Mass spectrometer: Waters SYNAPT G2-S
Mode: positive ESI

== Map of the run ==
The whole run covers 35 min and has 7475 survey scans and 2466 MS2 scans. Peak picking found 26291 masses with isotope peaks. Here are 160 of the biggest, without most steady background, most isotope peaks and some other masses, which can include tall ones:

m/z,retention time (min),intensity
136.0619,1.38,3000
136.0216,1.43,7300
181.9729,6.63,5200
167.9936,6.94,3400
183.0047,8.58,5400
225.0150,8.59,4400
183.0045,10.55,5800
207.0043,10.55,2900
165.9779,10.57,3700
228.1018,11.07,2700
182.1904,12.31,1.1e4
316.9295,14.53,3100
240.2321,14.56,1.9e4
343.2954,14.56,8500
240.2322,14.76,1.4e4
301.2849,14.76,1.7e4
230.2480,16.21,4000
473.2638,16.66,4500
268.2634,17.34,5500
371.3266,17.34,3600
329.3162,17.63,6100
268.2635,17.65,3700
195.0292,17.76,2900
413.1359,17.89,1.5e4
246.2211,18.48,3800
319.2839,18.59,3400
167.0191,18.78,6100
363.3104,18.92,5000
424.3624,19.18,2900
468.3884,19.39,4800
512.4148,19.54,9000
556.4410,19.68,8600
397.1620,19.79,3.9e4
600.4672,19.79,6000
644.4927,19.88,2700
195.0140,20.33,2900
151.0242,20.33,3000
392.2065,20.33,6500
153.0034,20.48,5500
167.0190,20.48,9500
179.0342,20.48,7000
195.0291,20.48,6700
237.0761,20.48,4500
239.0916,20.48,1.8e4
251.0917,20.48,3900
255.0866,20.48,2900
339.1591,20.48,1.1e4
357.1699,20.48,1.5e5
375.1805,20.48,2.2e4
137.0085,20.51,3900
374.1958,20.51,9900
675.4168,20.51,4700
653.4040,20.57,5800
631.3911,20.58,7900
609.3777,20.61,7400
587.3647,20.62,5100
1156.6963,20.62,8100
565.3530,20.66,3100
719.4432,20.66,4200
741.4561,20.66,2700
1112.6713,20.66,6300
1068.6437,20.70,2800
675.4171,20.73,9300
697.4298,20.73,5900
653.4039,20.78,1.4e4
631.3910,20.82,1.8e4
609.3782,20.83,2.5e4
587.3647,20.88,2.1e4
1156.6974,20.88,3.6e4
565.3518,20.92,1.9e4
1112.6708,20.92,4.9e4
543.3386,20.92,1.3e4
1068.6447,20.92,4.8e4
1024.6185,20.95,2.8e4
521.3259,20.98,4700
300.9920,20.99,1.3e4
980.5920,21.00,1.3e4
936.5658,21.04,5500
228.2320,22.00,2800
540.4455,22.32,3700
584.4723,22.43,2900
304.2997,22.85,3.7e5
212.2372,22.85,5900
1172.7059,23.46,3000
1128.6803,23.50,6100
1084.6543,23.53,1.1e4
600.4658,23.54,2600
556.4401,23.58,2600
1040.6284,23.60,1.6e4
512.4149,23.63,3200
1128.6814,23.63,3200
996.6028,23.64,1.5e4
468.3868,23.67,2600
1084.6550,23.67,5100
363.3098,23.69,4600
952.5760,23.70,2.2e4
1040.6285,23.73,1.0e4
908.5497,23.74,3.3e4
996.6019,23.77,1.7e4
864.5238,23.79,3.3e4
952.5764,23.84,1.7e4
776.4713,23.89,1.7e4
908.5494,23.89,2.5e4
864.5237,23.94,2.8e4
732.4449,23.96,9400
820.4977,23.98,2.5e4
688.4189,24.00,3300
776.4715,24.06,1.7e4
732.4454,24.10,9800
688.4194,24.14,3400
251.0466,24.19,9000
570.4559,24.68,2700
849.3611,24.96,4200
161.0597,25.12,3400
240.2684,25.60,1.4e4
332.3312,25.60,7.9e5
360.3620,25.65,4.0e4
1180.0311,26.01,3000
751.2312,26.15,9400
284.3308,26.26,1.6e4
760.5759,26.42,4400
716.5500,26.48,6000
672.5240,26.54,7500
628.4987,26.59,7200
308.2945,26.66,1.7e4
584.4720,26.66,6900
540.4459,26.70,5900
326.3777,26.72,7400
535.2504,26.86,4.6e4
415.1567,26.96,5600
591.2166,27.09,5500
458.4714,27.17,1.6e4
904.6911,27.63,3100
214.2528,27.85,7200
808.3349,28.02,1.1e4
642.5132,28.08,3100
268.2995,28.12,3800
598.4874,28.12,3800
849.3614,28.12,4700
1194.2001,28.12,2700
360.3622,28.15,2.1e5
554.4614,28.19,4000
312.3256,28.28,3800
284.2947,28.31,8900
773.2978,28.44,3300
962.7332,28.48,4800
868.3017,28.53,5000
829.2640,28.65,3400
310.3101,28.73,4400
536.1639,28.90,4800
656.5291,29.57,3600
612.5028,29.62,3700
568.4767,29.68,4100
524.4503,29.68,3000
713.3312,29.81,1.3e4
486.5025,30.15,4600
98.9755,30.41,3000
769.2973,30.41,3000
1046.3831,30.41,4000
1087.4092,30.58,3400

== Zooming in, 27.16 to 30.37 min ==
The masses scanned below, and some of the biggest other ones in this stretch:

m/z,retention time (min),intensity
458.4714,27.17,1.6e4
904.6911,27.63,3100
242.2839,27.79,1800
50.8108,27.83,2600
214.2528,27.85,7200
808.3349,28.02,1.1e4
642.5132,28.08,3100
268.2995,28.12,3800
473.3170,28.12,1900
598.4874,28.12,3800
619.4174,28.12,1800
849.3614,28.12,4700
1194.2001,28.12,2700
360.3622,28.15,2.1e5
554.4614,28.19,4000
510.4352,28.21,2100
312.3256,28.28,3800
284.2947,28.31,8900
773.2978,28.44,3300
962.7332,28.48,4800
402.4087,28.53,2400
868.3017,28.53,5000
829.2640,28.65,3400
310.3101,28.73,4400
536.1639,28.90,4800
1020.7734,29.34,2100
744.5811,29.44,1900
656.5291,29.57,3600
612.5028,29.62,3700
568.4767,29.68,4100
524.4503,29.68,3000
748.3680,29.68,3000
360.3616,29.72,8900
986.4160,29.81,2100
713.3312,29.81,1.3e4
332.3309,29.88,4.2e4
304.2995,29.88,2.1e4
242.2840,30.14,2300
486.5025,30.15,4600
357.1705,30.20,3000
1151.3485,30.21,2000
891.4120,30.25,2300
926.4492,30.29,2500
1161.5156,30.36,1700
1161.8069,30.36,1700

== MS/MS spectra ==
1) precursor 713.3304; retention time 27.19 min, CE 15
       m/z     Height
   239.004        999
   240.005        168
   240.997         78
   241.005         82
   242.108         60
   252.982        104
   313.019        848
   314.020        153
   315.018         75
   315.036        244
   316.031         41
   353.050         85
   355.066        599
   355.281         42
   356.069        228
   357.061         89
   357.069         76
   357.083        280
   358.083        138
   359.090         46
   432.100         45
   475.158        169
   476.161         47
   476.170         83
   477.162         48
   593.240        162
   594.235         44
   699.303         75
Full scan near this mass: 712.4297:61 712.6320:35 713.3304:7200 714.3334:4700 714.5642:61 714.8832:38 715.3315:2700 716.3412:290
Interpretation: Tentative formulas, best first: C35H54O13P+ 0.29. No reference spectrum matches.

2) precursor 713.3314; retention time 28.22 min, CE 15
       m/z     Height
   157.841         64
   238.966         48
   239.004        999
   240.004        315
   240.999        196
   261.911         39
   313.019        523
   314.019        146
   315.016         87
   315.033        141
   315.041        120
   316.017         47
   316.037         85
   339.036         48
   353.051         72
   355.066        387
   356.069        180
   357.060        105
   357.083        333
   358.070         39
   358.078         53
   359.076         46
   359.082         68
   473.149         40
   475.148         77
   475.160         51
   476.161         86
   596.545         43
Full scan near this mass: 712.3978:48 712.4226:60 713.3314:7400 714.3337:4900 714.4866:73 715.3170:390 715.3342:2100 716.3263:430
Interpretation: Tentative formulas, best first: C35H53O15+ 0.09. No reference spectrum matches.

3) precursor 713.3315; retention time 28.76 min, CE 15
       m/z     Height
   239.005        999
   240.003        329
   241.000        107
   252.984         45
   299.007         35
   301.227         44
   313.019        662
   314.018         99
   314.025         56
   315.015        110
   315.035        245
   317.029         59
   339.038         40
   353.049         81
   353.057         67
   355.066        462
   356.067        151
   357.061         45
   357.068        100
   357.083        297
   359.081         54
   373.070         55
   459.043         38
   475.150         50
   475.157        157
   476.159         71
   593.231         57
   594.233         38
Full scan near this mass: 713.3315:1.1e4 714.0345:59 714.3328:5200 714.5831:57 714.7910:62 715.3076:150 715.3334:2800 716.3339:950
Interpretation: Tentative formulas, best first: C42H49O10+ 0.13. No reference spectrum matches.

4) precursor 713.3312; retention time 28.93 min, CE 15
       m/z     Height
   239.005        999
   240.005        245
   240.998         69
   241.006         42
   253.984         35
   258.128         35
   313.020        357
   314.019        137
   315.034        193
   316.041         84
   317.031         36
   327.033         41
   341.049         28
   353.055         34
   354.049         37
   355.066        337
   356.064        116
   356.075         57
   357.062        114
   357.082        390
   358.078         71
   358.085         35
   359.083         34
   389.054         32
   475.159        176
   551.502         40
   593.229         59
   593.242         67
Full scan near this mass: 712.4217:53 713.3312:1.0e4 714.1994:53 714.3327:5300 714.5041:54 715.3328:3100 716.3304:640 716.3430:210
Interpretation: Tentative formulas, best first: C42H49O10+ 0.13. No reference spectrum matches.

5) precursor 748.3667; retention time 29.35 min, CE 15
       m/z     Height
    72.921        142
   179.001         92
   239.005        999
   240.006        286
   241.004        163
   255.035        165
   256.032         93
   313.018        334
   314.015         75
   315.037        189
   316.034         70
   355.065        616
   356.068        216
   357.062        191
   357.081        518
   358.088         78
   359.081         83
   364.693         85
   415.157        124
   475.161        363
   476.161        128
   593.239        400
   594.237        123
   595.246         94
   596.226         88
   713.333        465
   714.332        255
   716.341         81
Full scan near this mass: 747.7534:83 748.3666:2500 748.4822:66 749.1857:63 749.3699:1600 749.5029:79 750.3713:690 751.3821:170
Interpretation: Losses from the precursor: H2O + NH3 to 713.333. Tentative formulas, best first: C42H54NO11+ 0.10. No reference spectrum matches.

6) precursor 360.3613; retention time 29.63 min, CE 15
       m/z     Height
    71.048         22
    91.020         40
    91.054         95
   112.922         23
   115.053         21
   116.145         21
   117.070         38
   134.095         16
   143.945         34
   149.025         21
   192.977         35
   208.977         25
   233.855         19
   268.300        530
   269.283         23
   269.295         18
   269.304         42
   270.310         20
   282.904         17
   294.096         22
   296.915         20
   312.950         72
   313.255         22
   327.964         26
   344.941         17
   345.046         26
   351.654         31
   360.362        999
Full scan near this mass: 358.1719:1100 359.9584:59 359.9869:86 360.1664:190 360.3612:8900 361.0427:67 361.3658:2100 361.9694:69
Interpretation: [M]+ of C25H46N; a weak lead is Cetalkonium, CCCCCCCCCCCCCCCC[N+](C)(C)Cc1ccccc1 or something close to it. Estimated probability 0.62.
Assigned peaks: 91.054 C7H7+; 117.070 C9H9+; 268.300 C18H38N+ (loss of C7H8); 360.362 C25H46N+ (precursor)

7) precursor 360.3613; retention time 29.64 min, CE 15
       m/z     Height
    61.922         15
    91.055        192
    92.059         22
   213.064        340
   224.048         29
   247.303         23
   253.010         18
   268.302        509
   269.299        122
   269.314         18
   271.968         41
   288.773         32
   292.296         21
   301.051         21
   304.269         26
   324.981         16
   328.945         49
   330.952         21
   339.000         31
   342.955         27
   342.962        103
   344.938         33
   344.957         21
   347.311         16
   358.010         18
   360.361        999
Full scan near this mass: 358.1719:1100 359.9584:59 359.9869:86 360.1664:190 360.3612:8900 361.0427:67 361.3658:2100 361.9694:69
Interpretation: Tentative composition C25H46N+.

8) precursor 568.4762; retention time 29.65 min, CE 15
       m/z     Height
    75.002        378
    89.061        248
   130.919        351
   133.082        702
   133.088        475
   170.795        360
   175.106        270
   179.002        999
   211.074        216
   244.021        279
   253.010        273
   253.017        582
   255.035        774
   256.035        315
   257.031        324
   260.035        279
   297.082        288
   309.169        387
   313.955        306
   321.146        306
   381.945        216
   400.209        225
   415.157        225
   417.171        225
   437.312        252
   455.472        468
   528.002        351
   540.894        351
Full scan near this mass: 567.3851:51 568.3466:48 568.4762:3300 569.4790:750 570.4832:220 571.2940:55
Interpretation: Tentative composition C30H66NO8+. The call may need more than this one scan. Some main peaks are unassigned, so the spectrum may be mixed.

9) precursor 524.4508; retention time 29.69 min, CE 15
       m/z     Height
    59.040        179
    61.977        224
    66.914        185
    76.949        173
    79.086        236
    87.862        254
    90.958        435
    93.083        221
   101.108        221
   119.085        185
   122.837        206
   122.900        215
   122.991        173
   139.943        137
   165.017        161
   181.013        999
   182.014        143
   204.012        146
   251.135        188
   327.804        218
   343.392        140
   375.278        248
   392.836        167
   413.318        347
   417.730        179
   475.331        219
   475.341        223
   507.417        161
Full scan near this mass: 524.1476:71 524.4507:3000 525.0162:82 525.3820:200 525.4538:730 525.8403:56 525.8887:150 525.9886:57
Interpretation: No confident formula. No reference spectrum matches.

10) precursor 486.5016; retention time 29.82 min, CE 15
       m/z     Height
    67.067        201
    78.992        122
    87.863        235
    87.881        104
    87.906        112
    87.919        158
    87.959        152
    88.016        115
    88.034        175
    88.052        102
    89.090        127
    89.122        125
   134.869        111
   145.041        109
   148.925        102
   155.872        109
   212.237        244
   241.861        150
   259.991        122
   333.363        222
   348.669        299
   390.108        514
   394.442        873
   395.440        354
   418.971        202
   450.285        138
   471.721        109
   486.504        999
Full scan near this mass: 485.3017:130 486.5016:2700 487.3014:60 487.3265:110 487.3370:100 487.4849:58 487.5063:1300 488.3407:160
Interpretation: Tentative composition C34H64N+. A better scan would help confirm this. Some main peaks are unassigned, so the spectrum may be mixed.

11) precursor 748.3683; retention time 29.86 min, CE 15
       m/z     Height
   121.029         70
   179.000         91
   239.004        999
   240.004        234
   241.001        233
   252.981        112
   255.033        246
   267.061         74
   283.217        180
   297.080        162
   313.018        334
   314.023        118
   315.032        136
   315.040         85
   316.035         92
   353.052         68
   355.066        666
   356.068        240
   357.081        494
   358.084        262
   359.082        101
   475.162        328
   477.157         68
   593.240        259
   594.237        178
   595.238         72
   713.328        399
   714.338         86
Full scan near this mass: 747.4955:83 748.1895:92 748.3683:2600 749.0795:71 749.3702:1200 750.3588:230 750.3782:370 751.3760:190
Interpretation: Losses from the precursor: H2O + NH3 to 713.328. Tentative formulas, best first: C42H54NO11+ 0.17. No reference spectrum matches.

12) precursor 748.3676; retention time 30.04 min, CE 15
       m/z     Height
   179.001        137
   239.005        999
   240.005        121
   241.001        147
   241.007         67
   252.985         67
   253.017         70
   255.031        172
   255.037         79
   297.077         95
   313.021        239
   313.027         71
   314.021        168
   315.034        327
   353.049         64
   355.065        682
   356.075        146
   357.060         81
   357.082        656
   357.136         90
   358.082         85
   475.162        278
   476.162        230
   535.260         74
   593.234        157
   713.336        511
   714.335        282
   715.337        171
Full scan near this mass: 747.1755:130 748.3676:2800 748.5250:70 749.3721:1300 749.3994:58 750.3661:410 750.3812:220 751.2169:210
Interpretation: Tentative formulas, best first: C42H54NO11+ 0.18. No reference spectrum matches.

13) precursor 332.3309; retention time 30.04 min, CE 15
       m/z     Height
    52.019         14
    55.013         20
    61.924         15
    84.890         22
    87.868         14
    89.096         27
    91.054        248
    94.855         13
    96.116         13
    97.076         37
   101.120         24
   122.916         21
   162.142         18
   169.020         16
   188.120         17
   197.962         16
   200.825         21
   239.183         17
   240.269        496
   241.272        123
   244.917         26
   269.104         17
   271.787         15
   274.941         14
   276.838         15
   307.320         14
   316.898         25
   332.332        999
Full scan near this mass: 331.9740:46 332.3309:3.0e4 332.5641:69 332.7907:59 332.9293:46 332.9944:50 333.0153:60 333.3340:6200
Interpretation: [M]+ of C23H42N; a weak lead is Benzyl-dimethyl-tetradecylammonium, CCCCCCCCCCCCCC[N+](C)(C)Cc1ccccc1 or something close to it. A better scan would help confirm this. Estimated probability 0.53.
Assigned peaks: 91.054 C7H7+; 240.269 C16H34N+ (loss of C7H8); 332.332 C23H42N+ (precursor)

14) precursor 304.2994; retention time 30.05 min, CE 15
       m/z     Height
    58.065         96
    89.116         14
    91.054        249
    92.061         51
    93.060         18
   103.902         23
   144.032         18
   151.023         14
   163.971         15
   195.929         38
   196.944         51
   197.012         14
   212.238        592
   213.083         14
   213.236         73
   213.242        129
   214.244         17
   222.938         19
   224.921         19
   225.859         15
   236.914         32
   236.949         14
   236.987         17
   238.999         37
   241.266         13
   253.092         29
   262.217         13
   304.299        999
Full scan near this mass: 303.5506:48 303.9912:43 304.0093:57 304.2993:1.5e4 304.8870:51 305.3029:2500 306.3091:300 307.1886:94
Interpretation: Tentative composition C21H38N+. The call may need more than this one scan. Estimated probability 0.69.
Assigned peaks: 58.065 C3H8N+; 91.054 C7H7+; 212.238 C14H30N+ (loss of C7H8); 304.299 C21H38N+ (precursor)
Ranked candidates for C21H38N [M]+: 0.54 Benzododecinium, CCCCCCCCCCCC[N+](C)(C)Cc1ccccc1; 0.46 not listed

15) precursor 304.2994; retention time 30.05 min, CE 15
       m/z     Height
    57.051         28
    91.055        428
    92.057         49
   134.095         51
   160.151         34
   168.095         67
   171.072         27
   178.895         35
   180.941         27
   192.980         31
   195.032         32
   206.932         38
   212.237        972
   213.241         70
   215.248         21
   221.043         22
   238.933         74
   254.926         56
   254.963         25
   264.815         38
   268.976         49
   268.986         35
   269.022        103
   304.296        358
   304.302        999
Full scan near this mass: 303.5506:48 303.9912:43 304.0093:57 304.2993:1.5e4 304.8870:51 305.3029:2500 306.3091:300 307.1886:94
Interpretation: Tentative formulas, best first: C21H38N+ 0.29. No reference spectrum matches.

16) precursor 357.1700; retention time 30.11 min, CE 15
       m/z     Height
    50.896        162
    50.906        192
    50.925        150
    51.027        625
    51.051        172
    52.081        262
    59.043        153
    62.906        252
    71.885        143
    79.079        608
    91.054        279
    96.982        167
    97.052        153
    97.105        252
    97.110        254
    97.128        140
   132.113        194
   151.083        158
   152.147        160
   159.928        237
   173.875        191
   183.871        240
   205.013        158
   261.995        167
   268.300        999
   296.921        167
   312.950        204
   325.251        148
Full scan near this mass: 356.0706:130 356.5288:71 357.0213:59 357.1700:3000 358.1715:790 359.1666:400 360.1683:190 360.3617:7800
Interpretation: No confident formula. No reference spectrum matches.

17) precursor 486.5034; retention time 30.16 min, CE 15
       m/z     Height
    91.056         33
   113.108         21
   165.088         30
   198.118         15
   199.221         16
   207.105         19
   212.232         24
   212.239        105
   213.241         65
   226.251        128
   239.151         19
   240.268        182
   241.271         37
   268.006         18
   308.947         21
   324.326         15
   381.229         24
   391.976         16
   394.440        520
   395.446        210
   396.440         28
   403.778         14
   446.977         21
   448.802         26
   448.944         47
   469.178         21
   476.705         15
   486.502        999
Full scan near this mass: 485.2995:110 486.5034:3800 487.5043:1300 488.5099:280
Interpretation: Likely formula C34H64N ([M]+, ion C34H64N+). Estimated probability 0.74.
Assigned peaks: 226.251 C15H32N+; 240.268 C16H34N+; 394.440 C27H56N+ (loss of C7H8); 486.502 C34H64N+ (precursor)
Ranked candidates for C34H64N [M]+: 0.15 benzyl-dimethyl-pentacosylazanium, CCCCCCCCCCCCCCCCCCCCCCCCC[N+](C)(C)Cc1ccccc1; 0.10 benzyl-methyl-di(tridecyl)azanium, CCCCCCCCCCCCC[N+](C)(CCCCCCCCCCCCC)Cc1ccccc1; 0.09 benzyl-tri(nonyl)azanium, CCCCCCCCC[N+](CCCCCCCCC)(CCCCCCCCC)Cc1ccccc1; 0.66 not listed

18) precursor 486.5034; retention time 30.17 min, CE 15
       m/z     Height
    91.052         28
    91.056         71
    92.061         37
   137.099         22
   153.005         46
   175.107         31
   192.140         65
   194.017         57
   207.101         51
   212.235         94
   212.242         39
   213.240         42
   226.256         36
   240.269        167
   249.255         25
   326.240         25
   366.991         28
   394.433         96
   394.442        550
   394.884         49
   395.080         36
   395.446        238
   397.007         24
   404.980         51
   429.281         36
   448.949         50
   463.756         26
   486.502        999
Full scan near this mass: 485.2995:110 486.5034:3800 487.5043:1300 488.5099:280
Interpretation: Tentative composition C34H64N+. A better scan would help confirm this. Estimated probability 0.72.
Assigned peaks: 212.235 C14H30N+; 240.269 C16H34N+; 249.255 C18H33+; 394.442 C27H56N+ (loss of C7H8); 486.502 C34H64N+ (precursor)
Ranked candidates for C34H64N [M]+: 0.09 benzyl-dimethyl-pentacosylazanium, CCCCCCCCCCCCCCCCCCCCCCCCC[N+](C)(C)Cc1ccccc1; 0.07 benzyl-methyl-di(tridecyl)azanium, CCCCCCCCCCCCC[N+](C)(CCCCCCCCCCCCC)Cc1ccccc1; 0.06 benzyl-tri(nonyl)azanium, CCCCCCCCC[N+](CCCCCCCCC)(CCCCCCCCC)Cc1ccccc1; 0.78 not listed

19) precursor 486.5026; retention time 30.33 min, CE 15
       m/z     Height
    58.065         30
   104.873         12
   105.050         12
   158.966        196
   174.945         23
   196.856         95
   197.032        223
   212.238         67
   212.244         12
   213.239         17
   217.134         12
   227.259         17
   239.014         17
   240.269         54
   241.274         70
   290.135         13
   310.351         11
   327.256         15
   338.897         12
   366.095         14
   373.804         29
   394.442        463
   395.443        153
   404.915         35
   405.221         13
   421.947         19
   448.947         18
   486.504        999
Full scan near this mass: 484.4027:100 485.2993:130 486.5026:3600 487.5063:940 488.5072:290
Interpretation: Tentative composition C34H64N+. A better scan would help confirm this.

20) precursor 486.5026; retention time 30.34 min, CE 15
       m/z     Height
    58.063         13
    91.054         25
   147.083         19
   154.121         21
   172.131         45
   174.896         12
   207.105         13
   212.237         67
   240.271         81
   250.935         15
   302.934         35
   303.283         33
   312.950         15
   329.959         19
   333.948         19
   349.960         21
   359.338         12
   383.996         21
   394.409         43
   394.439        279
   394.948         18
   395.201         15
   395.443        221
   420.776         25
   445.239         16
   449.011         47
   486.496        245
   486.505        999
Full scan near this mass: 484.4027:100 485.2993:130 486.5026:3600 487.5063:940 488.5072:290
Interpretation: Tentative composition C34H64N+. A better scan would help confirm this. Estimated probability 0.72.
Assigned peaks: 91.054 C7H7+; 212.237 C14H30N+; 394.439 C27H56N+ (loss of C7H8); 486.496 C34H64N+ (precursor); 486.505 C34H64N+ (precursor)
Ranked candidates for C34H64N [M]+: 0.09 benzyl-dimethyl-pentacosylazanium, CCCCCCCCCCCCCCCCCCCCCCCCC[N+](C)(C)Cc1ccccc1; 0.07 benzyl-methyl-di(tridecyl)azanium, CCCCCCCCCCCCC[N+](C)(CCCCCCCCCCCCC)Cc1ccccc1; 0.06 benzyl-tri(nonyl)azanium, CCCCCCCCC[N+](CCCCCCCCC)(CCCCCCCCC)Cc1ccccc1; 0.78 not listed

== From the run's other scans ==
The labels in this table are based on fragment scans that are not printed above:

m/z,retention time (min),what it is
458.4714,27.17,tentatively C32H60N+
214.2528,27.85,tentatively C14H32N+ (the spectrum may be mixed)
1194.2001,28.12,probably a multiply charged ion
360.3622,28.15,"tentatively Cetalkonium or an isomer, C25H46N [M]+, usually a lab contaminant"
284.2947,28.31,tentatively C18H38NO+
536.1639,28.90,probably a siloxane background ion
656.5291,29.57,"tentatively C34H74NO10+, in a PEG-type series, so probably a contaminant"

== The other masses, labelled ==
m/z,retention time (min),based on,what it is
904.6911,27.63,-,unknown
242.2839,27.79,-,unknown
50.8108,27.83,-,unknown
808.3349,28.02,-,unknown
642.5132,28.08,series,"likely a PEG-type polymer or detergent, in a series 44.026 Da apart in neutral mass"
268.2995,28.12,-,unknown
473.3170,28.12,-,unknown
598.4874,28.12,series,"likely a PEG-type polymer or detergent, in a series 44.026 Da apart in neutral mass"
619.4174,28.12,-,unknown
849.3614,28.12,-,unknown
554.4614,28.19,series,"likely a PEG-type polymer or detergent, in a series 44.026 Da apart in neutral mass"
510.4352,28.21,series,"likely a PEG-type polymer or detergent, in a series 44.026 Da apart in neutral mass"
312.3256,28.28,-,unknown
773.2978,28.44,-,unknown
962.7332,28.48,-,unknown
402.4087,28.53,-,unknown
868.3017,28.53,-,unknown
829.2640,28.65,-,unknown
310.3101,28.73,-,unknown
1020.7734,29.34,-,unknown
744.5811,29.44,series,"likely a PEG-type polymer or detergent, in a series 44.026 Da apart in neutral mass"
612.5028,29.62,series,"likely a PEG-type polymer or detergent, in a series 44.026 Da apart in neutral mass"
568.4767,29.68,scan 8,"tentatively C30H66NO8+ (the spectrum may be mixed), in a PEG-type series, so probably a contaminant"
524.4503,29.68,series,"likely a PEG-type polymer or detergent, in a series 44.026 Da apart in neutral mass"
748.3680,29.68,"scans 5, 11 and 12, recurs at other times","unknown (perhaps background, or a peak's tail)"
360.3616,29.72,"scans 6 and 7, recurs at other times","tentatively Cetalkonium or an isomer, C25H46N [M]+, usually a lab contaminant (perhaps background, or a peak's tail)"
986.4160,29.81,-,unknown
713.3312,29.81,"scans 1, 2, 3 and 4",unknown
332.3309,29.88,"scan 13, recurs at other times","tentatively Benzyl-dimethyl-tetradecylammonium or an isomer, C23H42N [M]+, usually a lab contaminant (perhaps background, or a peak's tail)"
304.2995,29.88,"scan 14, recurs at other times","tentatively C21H38N+ (perhaps background, or a peak's tail)"
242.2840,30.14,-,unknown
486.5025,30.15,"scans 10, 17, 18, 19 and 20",probably C34H64N [M]+
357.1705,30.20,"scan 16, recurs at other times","unknown (perhaps background, or a peak's tail)"
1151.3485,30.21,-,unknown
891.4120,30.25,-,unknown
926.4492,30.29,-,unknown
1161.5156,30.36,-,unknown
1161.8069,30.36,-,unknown